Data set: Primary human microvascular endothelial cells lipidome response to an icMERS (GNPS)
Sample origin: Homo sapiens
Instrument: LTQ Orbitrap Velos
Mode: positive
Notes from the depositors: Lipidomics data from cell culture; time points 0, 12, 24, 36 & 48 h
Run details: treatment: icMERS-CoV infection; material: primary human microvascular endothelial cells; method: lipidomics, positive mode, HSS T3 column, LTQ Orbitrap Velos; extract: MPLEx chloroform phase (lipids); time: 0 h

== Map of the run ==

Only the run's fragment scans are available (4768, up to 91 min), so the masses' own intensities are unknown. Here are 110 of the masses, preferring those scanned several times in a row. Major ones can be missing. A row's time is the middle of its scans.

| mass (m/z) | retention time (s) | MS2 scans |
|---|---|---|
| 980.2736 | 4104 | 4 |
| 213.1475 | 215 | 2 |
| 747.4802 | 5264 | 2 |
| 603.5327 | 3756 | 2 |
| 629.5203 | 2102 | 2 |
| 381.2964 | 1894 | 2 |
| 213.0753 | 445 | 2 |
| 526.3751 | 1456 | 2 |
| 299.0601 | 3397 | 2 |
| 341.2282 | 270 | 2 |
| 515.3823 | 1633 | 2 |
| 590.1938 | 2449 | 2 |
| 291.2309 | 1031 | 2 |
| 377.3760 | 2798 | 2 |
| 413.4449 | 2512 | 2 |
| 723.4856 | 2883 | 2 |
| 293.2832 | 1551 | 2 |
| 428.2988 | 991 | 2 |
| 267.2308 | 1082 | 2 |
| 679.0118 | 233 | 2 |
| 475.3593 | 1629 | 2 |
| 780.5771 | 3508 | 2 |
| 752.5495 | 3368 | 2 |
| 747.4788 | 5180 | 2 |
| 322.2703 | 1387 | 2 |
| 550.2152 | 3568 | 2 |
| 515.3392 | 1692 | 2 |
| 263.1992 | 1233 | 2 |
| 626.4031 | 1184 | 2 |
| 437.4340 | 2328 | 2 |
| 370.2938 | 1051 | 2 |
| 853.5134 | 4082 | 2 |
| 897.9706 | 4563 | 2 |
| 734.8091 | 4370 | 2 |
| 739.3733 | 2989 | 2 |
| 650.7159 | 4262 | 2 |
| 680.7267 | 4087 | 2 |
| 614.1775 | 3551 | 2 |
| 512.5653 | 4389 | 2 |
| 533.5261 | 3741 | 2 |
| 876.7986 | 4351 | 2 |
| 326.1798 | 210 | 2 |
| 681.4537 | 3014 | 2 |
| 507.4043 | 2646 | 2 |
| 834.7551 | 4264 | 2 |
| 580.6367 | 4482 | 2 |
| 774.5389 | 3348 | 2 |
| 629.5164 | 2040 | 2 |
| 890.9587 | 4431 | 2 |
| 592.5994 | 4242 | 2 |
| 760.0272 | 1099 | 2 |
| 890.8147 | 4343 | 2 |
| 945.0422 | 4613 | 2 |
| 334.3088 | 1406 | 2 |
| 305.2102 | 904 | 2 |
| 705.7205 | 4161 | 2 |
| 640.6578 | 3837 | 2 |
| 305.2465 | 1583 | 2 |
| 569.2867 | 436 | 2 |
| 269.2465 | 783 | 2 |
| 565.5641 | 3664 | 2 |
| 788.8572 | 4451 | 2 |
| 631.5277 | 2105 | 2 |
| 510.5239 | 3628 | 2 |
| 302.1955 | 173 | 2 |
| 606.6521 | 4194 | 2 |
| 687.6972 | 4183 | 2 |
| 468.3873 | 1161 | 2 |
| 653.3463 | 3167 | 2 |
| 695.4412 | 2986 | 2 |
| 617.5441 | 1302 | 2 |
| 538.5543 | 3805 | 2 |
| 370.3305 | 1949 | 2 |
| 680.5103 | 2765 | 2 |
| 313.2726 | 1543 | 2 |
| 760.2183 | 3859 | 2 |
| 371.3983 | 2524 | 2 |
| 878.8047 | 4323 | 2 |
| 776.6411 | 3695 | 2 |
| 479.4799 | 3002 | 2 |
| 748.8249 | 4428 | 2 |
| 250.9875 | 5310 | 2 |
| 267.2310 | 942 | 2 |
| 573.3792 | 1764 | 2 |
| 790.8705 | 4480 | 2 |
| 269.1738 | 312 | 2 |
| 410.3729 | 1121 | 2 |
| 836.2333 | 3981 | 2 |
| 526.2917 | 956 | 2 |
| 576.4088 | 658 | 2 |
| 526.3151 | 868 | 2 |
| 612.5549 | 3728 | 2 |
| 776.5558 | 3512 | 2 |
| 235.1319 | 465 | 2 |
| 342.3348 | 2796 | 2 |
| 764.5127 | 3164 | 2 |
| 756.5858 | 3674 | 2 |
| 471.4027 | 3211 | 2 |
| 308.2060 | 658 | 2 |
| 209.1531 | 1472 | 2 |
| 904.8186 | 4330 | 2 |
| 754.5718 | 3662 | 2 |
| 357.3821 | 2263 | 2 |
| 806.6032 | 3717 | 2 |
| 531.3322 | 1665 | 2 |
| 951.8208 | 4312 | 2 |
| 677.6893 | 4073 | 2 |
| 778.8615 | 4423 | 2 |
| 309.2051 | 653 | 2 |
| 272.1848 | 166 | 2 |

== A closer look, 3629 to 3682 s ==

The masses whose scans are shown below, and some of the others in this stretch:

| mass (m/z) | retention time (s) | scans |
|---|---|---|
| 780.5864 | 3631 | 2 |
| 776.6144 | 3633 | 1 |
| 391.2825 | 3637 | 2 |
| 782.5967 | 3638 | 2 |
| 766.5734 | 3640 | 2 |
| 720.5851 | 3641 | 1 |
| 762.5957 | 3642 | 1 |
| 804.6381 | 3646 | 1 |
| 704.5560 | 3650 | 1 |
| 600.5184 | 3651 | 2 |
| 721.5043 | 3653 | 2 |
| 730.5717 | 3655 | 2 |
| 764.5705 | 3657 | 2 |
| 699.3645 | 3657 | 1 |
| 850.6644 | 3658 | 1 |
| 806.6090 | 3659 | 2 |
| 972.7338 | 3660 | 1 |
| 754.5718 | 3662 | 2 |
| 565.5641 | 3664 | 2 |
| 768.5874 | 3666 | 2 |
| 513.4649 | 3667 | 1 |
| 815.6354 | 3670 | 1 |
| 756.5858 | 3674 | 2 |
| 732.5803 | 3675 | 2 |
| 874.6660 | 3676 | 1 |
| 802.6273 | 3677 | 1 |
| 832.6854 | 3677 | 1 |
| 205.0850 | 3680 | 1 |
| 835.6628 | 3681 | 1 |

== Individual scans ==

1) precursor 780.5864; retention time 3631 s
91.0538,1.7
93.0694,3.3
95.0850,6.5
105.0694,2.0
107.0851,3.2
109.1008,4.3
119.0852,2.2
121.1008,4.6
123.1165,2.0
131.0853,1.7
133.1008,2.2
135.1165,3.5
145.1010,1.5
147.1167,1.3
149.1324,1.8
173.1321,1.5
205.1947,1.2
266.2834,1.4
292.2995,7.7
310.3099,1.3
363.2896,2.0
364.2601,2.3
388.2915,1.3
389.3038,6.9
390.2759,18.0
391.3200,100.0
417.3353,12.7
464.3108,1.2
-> Likely formula C45H82NO7P ([M+H]+, ion C45H83NO7P+). Confidence 0.98. Likely class: Glycerophospholipids.
Peak formulas, by exact mass: m/z 417.3353 C27H45O3+; m/z 391.3200 C25H43O3+; m/z 390.2759 C20H41NO4P+; m/z 389.3038 C25H41O3+; m/z 292.2995 C20H38N+; m/z 121.1008 C9H13+; m/z 109.1008 C8H13+; m/z 95.0850 C7H11+

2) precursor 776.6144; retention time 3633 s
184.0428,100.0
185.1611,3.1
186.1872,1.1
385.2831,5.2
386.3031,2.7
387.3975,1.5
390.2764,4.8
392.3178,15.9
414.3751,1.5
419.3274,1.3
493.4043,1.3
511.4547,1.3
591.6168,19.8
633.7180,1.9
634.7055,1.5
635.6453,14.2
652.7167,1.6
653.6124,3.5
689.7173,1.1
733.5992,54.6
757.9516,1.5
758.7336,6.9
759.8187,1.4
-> A weak lead: PC 35:0, C43H86NO8P, [M+H]+. This scan alone may not settle the call. Confidence 0.69.
Peak formulas, by exact mass: m/z 390.2764 C20H41NO4P+

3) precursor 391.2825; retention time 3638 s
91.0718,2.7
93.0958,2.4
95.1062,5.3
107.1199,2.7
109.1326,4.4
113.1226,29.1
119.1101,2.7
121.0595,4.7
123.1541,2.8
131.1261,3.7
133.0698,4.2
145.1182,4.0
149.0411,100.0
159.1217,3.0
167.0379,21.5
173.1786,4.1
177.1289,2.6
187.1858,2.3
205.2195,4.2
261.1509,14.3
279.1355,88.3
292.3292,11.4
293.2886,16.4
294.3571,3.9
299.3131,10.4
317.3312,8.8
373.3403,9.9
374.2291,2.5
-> The ion is C24H39O4+. This scan alone may not settle the call.

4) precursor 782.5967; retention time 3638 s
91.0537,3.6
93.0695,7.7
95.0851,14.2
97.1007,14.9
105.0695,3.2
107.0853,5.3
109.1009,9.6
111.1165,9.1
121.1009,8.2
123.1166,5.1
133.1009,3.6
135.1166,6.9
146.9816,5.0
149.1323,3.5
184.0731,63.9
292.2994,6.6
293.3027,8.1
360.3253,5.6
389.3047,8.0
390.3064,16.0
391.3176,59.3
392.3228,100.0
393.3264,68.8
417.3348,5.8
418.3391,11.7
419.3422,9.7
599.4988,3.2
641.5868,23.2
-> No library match. No formula scored well. Fragments with one fitting formula: 135.1166 C10H15+, 123.1166 C9H15+, 121.1009 C9H13+, 111.1165 C8H15+, 109.1009 C8H13+, 107.0853 C8H11+, 97.1007 C7H13+, 95.0851 C7H11+, 93.0695 C7H9+.

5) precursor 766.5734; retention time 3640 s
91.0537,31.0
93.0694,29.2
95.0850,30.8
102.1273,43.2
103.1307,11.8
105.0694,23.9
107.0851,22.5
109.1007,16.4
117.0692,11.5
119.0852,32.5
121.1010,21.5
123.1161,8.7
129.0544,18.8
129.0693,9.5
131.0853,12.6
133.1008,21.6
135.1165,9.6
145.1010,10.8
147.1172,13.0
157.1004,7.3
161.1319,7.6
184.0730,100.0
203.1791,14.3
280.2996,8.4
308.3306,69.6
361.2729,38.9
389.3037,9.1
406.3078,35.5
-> Lipid: PC O-36:5 (C44H80NO7P, [M+H]+).
Peak formulas, by exact mass: m/z 389.3037 C25H41O3+; m/z 361.2729 C23H37O3+; m/z 308.3306 C21H42N+; m/z 280.2996 C19H38N+; m/z 203.1791 C15H23+; m/z 184.0730 C5H15NO4P+; m/z 161.1319 C12H17+; m/z 157.1004 C12H13+; m/z 147.1172 C11H15+; m/z 145.1010 C11H13+; m/z 135.1165 C10H15+; m/z 133.1008 C10H13+; m/z 131.0853 C10H11+; m/z 129.0693 C10H9+; m/z 129.0544 C6H9O3+; m/z 123.1161 C9H15+; m/z 121.1010 C9H13+; m/z 119.0852 C9H11+; m/z 117.0692 C9H9+; m/z 109.1007 C8H13+; m/z 107.0851 C8H11+; m/z 105.0694 C8H9+; m/z 102.1273 C6H16N+; m/z 95.0850 C7H11+; m/z 93.0694 C7H9+; m/z 91.0537 C7H7+

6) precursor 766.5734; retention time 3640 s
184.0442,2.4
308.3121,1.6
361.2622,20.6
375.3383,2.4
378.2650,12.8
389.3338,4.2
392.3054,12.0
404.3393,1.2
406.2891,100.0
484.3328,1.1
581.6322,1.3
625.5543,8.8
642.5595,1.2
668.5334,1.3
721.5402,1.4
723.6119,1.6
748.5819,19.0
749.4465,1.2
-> The ion is C44H81NO7P+. This scan alone may not settle the call.

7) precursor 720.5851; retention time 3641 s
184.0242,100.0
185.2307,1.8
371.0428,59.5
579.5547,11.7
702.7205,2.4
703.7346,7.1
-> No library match. Tentative formulas, best first: C40H83NO7P+ 0.12.

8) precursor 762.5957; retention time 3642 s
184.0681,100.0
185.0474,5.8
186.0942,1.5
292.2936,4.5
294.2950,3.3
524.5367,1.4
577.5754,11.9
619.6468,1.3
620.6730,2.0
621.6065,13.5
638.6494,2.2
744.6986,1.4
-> Best ion formula, uncertain: C42H85NO8P+. This scan alone may not settle the call. Much of the strong signal is not assigned to this ion.

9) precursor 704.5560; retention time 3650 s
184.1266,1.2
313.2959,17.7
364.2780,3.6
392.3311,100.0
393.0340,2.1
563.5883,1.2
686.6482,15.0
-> The ion is C39H79NO7P+. This scan alone may not settle the call.

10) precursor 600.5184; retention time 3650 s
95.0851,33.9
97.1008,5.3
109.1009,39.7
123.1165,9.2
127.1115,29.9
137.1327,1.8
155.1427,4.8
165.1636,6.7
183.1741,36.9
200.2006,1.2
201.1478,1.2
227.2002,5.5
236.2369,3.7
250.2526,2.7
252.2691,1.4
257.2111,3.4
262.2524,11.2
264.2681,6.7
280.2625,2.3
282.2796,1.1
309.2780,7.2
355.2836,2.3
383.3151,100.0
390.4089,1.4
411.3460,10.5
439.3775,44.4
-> Lipid: TG 32:0 (C35H66O6, [M+NH4]+).
Peak formulas, by exact mass: m/z 439.3775 C27H51O4+; m/z 411.3460 C25H47O4+; m/z 383.3151 C23H43O4+; m/z 309.2780 C20H37O2+; m/z 264.2681 C18H34N+; m/z 262.2524 C18H32N+; m/z 227.2002 C14H27O2+; m/z 183.1741 C12H23O+; m/z 165.1636 C12H21+; m/z 155.1427 C10H19O+; m/z 127.1115 C8H15O+; m/z 123.1165 C9H15+; m/z 109.1009 C8H13+; m/z 97.1008 C7H13+; m/z 95.0851 C7H11+

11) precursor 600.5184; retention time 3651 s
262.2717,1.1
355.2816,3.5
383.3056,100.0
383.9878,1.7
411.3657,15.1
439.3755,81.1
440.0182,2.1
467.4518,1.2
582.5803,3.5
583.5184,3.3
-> Best ion formula, uncertain: C35H70NO6+. This scan alone may not settle the call.

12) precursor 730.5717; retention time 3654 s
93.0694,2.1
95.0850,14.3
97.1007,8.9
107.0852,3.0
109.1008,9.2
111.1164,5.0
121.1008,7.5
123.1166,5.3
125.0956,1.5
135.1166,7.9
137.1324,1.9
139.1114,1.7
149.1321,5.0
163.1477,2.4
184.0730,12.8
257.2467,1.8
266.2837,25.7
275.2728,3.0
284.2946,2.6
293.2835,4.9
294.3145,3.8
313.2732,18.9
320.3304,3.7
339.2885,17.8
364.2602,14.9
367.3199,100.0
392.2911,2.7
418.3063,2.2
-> The ion is C41H81NO7P+. Confidence 0.99. Likely class: Glycerophospholipids.
Peak formulas, by exact mass: m/z 367.3199 C23H43O3+; m/z 364.2602 C18H39NO4P+; m/z 339.2885 C21H39O3+; m/z 313.2732 C19H37O3+; m/z 293.2835 C20H37O+; m/z 266.2837 C18H36N+; m/z 184.0730 C5H15NO4P+; m/z 149.1321 C11H17+; m/z 135.1166 C10H15+; m/z 123.1166 C9H15+; m/z 121.1008 C9H13+; m/z 111.1164 C8H15+; m/z 109.1008 C8H13+; m/z 97.1007 C7H13+; m/z 95.0850 C7H11+

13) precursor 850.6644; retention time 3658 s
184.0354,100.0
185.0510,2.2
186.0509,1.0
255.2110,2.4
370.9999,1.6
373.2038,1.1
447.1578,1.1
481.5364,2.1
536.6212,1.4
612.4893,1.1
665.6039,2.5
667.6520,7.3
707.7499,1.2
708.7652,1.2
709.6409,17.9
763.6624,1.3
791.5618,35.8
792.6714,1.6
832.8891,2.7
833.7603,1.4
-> Best ion formula, uncertain: C50H93NO7P+. This scan alone may not settle the call.

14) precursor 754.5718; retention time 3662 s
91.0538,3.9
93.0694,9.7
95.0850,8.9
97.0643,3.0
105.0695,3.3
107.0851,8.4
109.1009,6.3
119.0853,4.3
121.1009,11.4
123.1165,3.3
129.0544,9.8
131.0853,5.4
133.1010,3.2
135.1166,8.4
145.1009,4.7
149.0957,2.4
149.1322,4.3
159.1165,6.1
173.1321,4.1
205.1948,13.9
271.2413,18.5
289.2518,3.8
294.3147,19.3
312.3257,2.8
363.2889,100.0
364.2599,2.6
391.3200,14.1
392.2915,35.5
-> The ion is C43H81NO7P+. Confidence 1.00. Likely class: Glycerophospholipids.
Peak formulas, by exact mass: m/z 392.2915 C20H43NO4P+; m/z 391.3200 C25H43O3+; m/z 363.2889 C23H39O3+; m/z 294.3147 C20H40N+; m/z 271.2413 C20H31+; m/z 205.1948 C15H25+; m/z 173.1321 C13H17+; m/z 159.1165 C12H15+; m/z 149.1322 C11H17+; m/z 145.1009 C11H13+; m/z 135.1166 C10H15+; m/z 131.0853 C10H11+; m/z 129.0544 C6H9O3+; m/z 121.1009 C9H13+; m/z 119.0853 C9H11+; m/z 109.1009 C8H13+; m/z 107.0851 C8H11+; m/z 95.0850 C7H11+; m/z 93.0694 C7H9+

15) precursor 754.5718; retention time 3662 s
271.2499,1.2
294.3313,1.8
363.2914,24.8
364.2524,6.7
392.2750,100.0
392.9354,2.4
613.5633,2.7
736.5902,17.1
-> The ion is C43H81NO7P+. This scan alone may not settle the call.

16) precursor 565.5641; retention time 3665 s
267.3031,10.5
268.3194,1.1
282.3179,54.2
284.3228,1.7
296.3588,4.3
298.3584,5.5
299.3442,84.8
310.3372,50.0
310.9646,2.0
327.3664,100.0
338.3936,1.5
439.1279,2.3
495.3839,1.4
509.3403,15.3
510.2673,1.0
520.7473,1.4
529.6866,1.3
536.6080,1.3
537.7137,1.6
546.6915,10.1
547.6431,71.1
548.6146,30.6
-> The ion is C36H73N2O2+. This scan alone may not settle the call.

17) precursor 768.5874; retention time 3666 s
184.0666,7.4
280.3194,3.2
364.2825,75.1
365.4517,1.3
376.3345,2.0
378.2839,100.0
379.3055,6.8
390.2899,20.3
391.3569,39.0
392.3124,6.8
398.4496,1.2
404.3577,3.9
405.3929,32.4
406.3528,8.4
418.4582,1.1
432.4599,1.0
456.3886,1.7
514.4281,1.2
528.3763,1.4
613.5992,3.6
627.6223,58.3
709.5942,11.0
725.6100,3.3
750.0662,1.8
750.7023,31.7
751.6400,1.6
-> Best ion formula, uncertain: C44H83NO7P+.

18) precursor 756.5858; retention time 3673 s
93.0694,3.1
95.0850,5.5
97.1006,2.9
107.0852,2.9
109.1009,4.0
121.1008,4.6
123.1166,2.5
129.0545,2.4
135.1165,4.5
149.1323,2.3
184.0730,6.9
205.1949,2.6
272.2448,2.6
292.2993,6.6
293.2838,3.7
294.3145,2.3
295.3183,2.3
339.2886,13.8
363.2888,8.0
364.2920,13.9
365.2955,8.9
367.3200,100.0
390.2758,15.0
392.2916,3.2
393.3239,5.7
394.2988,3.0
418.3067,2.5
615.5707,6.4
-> The ion is C43H83NO7P+. Confidence 0.99. Likely class: Glycerophospholipids.
Peak formulas, by exact mass: m/z 615.5707 C41H75O3+; m/z 390.2758 C20H41NO4P+; m/z 367.3200 C23H43O3+; m/z 363.2888 C23H39O3+; m/z 339.2886 C21H39O3+; m/z 292.2993 C20H38N+; m/z 184.0730 C5H15NO4P+; m/z 135.1165 C10H15+; m/z 121.1008 C9H13+; m/z 109.1009 C8H13+; m/z 95.0850 C7H11+

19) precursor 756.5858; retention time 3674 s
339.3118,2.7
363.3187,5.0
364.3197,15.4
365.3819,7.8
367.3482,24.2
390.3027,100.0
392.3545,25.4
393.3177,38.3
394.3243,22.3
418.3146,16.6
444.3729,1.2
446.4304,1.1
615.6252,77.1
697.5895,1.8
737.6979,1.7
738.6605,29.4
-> Best ion formula, uncertain: C43H83NO7P+. This scan alone may not settle the call.

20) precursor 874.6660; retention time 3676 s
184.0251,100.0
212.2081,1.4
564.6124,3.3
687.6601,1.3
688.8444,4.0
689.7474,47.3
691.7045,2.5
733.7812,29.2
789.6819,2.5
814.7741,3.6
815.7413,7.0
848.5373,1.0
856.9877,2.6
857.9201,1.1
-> Best ion formula, uncertain: C52H93NO7P+. This scan alone may not settle the call.

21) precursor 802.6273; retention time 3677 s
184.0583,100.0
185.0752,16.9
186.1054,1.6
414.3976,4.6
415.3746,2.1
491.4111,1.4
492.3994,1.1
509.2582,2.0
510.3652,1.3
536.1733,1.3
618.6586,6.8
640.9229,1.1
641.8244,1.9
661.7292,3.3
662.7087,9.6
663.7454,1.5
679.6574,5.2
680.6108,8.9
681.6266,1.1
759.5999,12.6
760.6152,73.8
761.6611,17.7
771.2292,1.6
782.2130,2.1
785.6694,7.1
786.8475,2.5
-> The ion is C45H89NO8P+. This scan alone may not settle the call.

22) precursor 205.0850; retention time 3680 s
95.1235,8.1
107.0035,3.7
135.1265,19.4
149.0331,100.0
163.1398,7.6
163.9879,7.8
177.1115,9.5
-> Best ion formula, uncertain: C12H13O3+. Much of the strong signal is not assigned to this ion.

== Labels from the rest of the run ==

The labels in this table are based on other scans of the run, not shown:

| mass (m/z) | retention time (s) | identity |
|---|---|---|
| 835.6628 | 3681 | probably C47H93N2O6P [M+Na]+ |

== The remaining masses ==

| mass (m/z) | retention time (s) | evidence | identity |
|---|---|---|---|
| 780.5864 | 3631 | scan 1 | probably C45H82NO7P [M+H]+ |
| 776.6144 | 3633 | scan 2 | tentatively PC 35:0, C43H86NO8P [M+H]+ |
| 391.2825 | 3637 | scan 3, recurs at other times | probably C24H39O4+ (perhaps background, or a peak's tail) |
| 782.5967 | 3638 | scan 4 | unlabelled |
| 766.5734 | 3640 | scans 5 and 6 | PC O-36:5, C44H80NO7P [M+H]+ |
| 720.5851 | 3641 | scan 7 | unlabelled |
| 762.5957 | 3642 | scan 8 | tentatively C42H85NO8P+ (the spectrum may be mixed) |
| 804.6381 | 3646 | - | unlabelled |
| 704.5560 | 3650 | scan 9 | probably C39H79NO7P+ |
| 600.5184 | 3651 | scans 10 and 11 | TG 32:0, C35H66O6 [M+NH4]+ |
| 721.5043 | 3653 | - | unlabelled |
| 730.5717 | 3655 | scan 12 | C41H81NO7P+ |
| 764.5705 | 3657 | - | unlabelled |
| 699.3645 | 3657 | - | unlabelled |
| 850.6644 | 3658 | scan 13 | tentatively C50H93NO7P+ |
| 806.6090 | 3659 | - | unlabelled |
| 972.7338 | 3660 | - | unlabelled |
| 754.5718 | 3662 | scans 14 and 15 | C43H81NO7P+ |
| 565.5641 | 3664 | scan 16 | probably C36H73N2O2+ |
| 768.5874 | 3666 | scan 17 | tentatively C44H83NO7P+ |
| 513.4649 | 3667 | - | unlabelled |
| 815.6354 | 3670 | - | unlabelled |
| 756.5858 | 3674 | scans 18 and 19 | C43H83NO7P+ |
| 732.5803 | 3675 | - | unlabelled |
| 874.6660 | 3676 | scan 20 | tentatively C52H93NO7P+ |
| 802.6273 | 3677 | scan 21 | probably C45H89NO8P+ |
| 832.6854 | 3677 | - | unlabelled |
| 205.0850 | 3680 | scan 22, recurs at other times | tentatively C12H13O3+ (the spectrum may be mixed) (perhaps background, or a peak's tail) |